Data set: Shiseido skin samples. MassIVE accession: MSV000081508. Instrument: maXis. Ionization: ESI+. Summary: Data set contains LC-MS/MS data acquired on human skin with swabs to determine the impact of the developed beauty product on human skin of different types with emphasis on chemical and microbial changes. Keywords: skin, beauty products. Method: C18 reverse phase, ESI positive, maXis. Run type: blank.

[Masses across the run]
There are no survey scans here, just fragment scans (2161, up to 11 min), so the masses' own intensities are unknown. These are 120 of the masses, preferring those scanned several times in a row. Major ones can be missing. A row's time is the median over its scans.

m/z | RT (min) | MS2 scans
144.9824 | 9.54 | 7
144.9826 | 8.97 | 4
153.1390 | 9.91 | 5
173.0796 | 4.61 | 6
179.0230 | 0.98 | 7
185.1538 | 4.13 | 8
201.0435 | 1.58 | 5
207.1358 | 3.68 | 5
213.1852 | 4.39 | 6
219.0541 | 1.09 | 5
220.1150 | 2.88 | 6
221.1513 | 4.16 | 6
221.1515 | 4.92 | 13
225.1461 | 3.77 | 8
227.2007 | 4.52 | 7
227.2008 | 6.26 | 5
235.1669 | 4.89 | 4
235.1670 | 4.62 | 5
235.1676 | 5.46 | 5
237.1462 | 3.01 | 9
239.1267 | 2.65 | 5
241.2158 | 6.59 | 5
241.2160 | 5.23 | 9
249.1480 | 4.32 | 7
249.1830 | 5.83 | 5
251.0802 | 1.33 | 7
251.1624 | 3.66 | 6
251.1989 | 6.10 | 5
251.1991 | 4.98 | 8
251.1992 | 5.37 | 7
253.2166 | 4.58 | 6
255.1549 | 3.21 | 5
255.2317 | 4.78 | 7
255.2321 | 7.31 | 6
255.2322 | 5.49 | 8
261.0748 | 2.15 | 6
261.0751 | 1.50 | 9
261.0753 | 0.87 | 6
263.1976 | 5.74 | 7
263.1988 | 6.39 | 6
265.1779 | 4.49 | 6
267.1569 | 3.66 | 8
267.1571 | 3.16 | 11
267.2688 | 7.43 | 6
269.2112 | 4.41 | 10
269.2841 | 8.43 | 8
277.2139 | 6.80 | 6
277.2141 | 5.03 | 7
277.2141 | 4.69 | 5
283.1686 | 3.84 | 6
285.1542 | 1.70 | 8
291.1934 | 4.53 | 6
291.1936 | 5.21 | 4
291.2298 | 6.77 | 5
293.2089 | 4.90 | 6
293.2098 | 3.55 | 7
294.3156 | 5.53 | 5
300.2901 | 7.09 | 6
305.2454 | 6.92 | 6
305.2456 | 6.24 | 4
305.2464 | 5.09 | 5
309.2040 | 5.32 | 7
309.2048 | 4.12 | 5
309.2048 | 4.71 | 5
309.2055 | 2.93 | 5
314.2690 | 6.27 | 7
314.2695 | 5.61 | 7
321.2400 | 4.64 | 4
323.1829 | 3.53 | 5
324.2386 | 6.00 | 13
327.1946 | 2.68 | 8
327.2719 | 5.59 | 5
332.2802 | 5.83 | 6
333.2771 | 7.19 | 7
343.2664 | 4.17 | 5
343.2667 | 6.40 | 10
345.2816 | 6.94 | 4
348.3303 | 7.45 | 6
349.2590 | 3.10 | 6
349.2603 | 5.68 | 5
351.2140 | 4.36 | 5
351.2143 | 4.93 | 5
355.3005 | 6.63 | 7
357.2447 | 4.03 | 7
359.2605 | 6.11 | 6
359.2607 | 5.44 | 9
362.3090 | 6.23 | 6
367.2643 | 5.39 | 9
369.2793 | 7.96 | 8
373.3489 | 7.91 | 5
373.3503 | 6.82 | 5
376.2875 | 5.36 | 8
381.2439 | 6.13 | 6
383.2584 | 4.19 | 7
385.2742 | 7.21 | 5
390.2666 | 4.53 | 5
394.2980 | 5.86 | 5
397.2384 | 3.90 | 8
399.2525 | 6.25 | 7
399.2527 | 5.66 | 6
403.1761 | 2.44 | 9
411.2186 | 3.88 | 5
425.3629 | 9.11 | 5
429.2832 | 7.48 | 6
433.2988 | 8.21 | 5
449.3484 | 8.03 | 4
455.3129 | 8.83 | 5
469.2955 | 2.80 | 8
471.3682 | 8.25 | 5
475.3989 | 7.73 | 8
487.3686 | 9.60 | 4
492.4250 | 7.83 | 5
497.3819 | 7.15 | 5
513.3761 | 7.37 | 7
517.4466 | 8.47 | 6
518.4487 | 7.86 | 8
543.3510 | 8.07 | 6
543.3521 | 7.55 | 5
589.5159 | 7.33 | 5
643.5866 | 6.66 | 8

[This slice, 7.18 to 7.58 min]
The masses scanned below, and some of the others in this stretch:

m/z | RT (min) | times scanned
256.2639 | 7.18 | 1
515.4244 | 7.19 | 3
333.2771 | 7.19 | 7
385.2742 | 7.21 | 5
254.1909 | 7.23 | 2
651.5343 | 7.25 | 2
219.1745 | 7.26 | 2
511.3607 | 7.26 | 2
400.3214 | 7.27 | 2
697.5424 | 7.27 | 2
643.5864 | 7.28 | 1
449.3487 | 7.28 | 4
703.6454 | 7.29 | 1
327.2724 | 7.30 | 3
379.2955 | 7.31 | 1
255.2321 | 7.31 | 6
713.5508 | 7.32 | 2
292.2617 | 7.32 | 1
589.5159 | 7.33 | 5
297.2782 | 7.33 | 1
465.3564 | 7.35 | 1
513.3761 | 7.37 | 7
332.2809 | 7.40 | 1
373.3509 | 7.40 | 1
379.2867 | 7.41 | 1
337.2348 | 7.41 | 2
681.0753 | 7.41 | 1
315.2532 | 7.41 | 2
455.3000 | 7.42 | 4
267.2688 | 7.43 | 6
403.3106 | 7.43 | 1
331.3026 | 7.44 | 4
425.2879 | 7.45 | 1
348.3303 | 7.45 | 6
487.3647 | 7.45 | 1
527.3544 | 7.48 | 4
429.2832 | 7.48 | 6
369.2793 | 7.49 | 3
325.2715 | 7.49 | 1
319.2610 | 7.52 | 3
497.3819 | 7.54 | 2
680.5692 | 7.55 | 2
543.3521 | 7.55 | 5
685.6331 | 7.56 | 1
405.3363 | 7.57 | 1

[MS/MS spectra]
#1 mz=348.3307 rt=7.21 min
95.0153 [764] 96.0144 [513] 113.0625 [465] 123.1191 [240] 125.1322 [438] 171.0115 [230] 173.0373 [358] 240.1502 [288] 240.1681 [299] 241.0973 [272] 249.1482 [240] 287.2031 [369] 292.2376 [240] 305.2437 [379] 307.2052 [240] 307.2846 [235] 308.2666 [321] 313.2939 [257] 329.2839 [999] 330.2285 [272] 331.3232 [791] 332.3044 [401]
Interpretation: Losses from the precursor: H2O + NH3 to 313.2939. Low-mass fragments fit 125.1322 C9H17+.

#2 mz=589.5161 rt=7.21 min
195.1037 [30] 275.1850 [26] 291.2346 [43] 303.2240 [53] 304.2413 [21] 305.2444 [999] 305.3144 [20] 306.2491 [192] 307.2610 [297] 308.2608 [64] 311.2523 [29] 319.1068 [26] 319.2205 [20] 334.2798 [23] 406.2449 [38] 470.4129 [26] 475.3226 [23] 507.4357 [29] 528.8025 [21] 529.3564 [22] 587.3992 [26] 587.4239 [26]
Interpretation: Ion formula probably C36H70NaO4+.
Peak assignments: 291.2346 = C19H31O2+

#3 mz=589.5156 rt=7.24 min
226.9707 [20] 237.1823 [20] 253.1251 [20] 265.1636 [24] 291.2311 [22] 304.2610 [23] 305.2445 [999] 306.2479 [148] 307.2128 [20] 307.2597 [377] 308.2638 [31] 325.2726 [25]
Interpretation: Ion formula probably C36H70NaO4+.
Peak assignments: 307.2597 = C18H36NaO2+

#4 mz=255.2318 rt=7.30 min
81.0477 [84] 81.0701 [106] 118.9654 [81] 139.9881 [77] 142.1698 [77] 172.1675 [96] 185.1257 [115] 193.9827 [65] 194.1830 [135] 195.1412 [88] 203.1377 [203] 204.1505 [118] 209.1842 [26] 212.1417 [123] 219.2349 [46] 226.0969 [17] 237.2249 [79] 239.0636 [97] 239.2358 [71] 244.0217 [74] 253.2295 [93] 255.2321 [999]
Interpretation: Ion formula probably C16H31O2+. A better scan would help confirm this.

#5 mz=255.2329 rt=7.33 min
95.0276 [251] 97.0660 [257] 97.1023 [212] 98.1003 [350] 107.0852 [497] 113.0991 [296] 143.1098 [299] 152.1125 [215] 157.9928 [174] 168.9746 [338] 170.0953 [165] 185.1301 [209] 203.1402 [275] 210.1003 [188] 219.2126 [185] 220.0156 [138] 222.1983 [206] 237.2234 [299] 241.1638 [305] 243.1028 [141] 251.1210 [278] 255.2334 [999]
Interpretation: A weak lead: FA 16:1, C16H30O2, [M+H]+.

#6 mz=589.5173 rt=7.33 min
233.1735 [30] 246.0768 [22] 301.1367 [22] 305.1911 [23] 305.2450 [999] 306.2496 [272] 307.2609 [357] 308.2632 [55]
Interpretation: Ion formula probably C36H70NaO4+.

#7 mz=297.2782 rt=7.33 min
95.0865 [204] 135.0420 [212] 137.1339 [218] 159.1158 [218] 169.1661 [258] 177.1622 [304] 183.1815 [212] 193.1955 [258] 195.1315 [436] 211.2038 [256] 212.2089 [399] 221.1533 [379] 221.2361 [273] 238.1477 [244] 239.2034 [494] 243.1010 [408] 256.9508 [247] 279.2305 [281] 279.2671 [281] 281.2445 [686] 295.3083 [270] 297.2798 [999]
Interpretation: Ion formula probably C19H37O2+.

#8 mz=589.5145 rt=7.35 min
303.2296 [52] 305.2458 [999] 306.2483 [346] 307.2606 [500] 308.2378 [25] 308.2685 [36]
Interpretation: Ion formula probably C36H70NaO4+.

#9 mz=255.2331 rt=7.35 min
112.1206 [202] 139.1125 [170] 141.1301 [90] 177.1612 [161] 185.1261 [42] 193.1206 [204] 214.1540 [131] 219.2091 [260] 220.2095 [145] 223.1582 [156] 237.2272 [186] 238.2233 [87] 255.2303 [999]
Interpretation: Ion formula probably C16H31O2+.

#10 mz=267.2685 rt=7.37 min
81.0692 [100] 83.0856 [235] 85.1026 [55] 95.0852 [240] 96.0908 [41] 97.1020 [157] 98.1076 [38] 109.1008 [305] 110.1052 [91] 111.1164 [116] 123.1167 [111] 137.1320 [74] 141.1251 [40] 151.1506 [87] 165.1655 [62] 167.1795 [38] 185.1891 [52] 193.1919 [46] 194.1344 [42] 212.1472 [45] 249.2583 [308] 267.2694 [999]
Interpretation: The ion is C18H35O+.
Peak assignments: 81.0692 = C6H9+; 83.0856 = C6H11+; 85.1026 = C6H13+; 95.0852 = C7H11+; 97.1020 = C7H13+; 109.1008 = C8H13+; 111.1164 = C8H15+; 123.1167 = C9H15+; 137.1320 = C10H17+; 165.1655 = C12H21+; 167.1795 = C12H23+; 185.1891 = C12H25O+; 249.2583 = C18H33+; 267.2694 = C18H35O+ (precursor)

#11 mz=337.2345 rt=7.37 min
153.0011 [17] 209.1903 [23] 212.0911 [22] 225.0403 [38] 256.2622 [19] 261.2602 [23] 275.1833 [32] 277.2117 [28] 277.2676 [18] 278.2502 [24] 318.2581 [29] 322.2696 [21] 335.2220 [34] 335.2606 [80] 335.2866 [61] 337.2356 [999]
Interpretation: Ion formula probably C18H34NaO4+. Another ion of the same compound would help confirm this.

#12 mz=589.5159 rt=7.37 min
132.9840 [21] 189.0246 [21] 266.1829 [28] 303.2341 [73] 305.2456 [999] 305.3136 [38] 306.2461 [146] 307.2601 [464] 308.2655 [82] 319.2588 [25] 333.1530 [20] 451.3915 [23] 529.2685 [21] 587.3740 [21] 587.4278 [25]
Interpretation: Ion formula probably C36H70NaO4+.

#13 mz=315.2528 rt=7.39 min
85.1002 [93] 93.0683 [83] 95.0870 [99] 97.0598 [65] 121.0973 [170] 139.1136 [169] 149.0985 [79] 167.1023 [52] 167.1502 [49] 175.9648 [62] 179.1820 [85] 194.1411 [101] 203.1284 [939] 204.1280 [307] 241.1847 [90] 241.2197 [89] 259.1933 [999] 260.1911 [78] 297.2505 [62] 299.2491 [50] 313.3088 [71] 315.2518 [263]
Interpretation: Tentatively Dibutyl sebacate, CCCCOC(=O)CCCCCCCCC(=O)OCCCC (C18H34O4, [M+H]+).
Peak assignments: 85.1002 = C6H13+; 93.0683 = C7H9+; 95.0870 = C7H11+; 139.1136 = C9H15O+; 203.1284 = C10H19O4+; 259.1933 = C14H27O4+; 315.2518 = C18H35O4+ (precursor)
Candidates for C18H34O4 [M+H]+, with the chance of each: Dibutyl sebacate, CCCCOC(=O)CCCCCCCCC(=O)OCCCC, p=0.62; 1-O-butyl 10-O-(2-methylpropyl) decanedioate, CCCCOC(=O)CCCCCCCCC(=O)OCC(C)C, p=0.03; other, p=0.35

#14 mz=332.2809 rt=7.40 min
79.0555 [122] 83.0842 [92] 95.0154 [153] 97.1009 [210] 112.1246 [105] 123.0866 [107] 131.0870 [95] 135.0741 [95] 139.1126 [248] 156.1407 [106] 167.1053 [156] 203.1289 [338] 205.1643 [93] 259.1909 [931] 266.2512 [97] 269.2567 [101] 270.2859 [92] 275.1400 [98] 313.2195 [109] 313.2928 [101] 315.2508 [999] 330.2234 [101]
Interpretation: Comes out with scan 13, and together they fit one molecule, C18H34O4, as [M+H]+ there and [M+NH4]+ here. The ion is then C18H38NO4+.
Peak assignments: 79.0555 = C6H7+; 83.0842 = C6H11+; 97.1009 = C7H13+; 131.0870 = C10H11+; 139.1126 = C9H15O+; 167.1053 = C10H15O2+; 203.1289 = C10H19O4+; 259.1909 = C14H27O4+; 266.2512 = C17H32NO+; 315.2508 = C18H35O4+

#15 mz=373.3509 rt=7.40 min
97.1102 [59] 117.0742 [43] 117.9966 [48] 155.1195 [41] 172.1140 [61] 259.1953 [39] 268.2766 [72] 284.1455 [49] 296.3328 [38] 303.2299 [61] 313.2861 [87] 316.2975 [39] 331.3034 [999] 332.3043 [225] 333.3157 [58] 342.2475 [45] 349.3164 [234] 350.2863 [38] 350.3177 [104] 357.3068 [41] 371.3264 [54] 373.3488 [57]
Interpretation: Losses from the precursor: C3H6 to 331.3034. Tentative formulas, best first: C26H45O+ 0.27.

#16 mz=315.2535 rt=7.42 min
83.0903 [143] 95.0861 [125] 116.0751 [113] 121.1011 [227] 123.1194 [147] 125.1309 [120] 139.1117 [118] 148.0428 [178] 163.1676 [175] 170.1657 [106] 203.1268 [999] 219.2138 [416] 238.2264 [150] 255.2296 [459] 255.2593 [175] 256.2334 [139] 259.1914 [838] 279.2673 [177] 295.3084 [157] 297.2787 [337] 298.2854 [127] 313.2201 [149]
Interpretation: Likely formula C18H34O4 ([M+H]+, ion C18H35O4+).
Peak assignments: 95.0861 = C7H11+; 121.1011 = C9H13+; 125.1309 = C9H17+; 139.1117 = C9H15O+; 203.1268 = C10H19O4+; 255.2296 = C16H31O2+; 259.1914 = C14H27O4+
Candidates for C18H34O4 [M+H]+, with the chance of each: Dibutyl sebacate, CCCCOC(=O)CCCCCCCCC(=O)OCCCC, p=0.32; 10-octoxy-10-oxodecanoic acid, CCCCCCCCOC(=O)CCCCCCCCC(=O)O, p=0.06; 11-acetyloxyhexadecanoic acid, CCCCCC(CCCCCCCCCC(=O)O)OC(C)=O, p=0.06; bis(2-methylpropyl) decanedioate, CC(C)COC(=O)CCCCCCCCC(=O)OCC(C)C, p=0.03; other, p=0.53

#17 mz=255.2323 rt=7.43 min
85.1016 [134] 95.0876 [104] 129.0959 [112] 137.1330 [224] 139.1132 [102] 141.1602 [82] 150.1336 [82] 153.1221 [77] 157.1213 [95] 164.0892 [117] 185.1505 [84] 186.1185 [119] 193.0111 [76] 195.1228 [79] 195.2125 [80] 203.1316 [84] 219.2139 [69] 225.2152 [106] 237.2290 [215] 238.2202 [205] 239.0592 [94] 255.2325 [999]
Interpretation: Ion formula probably C16H31O2+.

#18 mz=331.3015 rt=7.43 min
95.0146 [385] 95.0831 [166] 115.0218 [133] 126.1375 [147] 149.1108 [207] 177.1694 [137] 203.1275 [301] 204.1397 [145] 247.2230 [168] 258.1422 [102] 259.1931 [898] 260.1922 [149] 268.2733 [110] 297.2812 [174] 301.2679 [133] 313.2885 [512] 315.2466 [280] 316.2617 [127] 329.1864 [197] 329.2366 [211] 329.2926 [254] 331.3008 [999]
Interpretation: Losses from the precursor: H2O to 313.2885.

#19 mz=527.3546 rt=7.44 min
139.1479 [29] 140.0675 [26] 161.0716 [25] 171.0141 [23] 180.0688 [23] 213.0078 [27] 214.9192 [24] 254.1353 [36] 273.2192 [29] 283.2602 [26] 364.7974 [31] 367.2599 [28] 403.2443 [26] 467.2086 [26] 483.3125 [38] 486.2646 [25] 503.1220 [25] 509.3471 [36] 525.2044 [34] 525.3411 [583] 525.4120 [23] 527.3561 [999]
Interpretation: Unknown.

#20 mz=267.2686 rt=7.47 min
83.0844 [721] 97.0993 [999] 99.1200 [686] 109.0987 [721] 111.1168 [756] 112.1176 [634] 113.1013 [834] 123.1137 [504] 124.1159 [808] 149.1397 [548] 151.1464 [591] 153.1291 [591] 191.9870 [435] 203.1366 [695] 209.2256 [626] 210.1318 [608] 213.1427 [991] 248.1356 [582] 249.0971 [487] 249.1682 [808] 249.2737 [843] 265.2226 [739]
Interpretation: Low-mass fragments fit 111.1168 C8H15+, 83.0844 C6H11+.

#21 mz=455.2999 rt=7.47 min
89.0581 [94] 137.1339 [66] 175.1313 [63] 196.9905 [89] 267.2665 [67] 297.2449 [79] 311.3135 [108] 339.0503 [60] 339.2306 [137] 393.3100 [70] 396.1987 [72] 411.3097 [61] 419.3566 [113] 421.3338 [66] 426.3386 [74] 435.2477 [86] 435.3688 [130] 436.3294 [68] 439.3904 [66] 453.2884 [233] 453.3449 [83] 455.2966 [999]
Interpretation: Losses from the precursor: CO2 to 411.3097. Low-mass fragments fit 137.1339 C10H17+, 89.0581 C4H9O2+. Often a marker: 89.0581 (polyethylene glycol unit); isomers are possible.

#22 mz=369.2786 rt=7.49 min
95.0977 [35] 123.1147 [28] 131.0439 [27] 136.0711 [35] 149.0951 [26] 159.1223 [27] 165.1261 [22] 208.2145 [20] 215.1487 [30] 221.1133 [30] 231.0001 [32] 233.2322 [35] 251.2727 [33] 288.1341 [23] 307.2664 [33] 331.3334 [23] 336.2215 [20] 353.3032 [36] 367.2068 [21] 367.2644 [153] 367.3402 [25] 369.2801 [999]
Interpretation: Tentative formulas, best first: C25H37O2+ 0.11.

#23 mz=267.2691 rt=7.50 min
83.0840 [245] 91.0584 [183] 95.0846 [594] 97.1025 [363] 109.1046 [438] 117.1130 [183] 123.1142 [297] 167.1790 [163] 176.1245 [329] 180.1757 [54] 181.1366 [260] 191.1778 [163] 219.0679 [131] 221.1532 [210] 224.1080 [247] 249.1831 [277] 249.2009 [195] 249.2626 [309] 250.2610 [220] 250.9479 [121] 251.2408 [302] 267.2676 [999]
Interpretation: The ion is C18H35O+. Some main peaks are unassigned, so the spectrum may be mixed.

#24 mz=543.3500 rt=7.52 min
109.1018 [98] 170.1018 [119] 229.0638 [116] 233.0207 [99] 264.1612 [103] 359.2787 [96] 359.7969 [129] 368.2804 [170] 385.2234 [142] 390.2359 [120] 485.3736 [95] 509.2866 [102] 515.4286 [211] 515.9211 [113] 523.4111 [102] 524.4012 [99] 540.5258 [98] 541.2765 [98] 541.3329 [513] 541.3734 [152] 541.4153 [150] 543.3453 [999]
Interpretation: Low-mass fragments fit 109.1018 C8H13+.

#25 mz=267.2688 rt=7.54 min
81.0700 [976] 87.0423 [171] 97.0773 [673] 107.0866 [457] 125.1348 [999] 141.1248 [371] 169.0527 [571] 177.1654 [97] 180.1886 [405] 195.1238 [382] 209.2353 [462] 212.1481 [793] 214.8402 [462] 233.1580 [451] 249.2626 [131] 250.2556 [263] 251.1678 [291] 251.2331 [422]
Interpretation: Unknown.

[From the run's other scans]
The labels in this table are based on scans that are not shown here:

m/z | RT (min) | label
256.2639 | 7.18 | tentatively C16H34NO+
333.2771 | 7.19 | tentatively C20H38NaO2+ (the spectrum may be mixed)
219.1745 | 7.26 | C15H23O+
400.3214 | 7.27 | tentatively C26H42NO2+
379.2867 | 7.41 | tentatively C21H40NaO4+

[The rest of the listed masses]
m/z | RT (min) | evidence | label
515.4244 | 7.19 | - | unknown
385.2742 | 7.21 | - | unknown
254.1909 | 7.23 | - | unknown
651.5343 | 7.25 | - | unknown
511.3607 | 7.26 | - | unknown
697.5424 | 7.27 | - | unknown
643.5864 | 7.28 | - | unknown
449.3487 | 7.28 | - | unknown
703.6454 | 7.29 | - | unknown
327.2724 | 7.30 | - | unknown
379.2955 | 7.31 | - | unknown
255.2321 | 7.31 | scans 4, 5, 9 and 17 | tentatively FA 16:1, C16H30O2 [M+H]+
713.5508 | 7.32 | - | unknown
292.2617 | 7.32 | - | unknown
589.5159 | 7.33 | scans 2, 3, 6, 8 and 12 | tentatively C36H70NaO4+
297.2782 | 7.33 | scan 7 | tentatively C19H37O2+
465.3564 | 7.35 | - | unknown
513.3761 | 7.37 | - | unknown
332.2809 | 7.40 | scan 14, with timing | probably [M+NH4]+ of the molecule that gives 315.2532 (tentatively Dibutyl sebacate), usually a lab contaminant
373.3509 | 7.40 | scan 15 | unknown
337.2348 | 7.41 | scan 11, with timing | probably [M+Na]+ of the molecule that gives 315.2532 (tentatively Dibutyl sebacate), usually a lab contaminant
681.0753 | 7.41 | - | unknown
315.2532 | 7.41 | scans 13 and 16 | tentatively Dibutyl sebacate, C18H34O4 [M+H]+, usually a lab contaminant
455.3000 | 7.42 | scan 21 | unknown
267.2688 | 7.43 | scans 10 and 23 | C18H35O+
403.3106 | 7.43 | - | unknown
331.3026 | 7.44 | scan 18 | unknown
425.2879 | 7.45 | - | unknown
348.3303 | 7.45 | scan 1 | unknown
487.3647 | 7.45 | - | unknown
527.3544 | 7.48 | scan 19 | unknown
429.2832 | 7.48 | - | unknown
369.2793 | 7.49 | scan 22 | unknown
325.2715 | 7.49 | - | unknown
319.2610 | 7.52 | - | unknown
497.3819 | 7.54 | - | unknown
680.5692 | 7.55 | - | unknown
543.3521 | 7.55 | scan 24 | unknown
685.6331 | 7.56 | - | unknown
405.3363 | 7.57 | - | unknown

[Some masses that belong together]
- At 7.41 min, 3 masses probably come from one molecule, tentatively Dibutyl sebacate (C18H34O4), usually a lab contaminant: 315.2532 [M+H]+, 337.2348 [M+Na]+ and 332.2809 [M+NH4]+.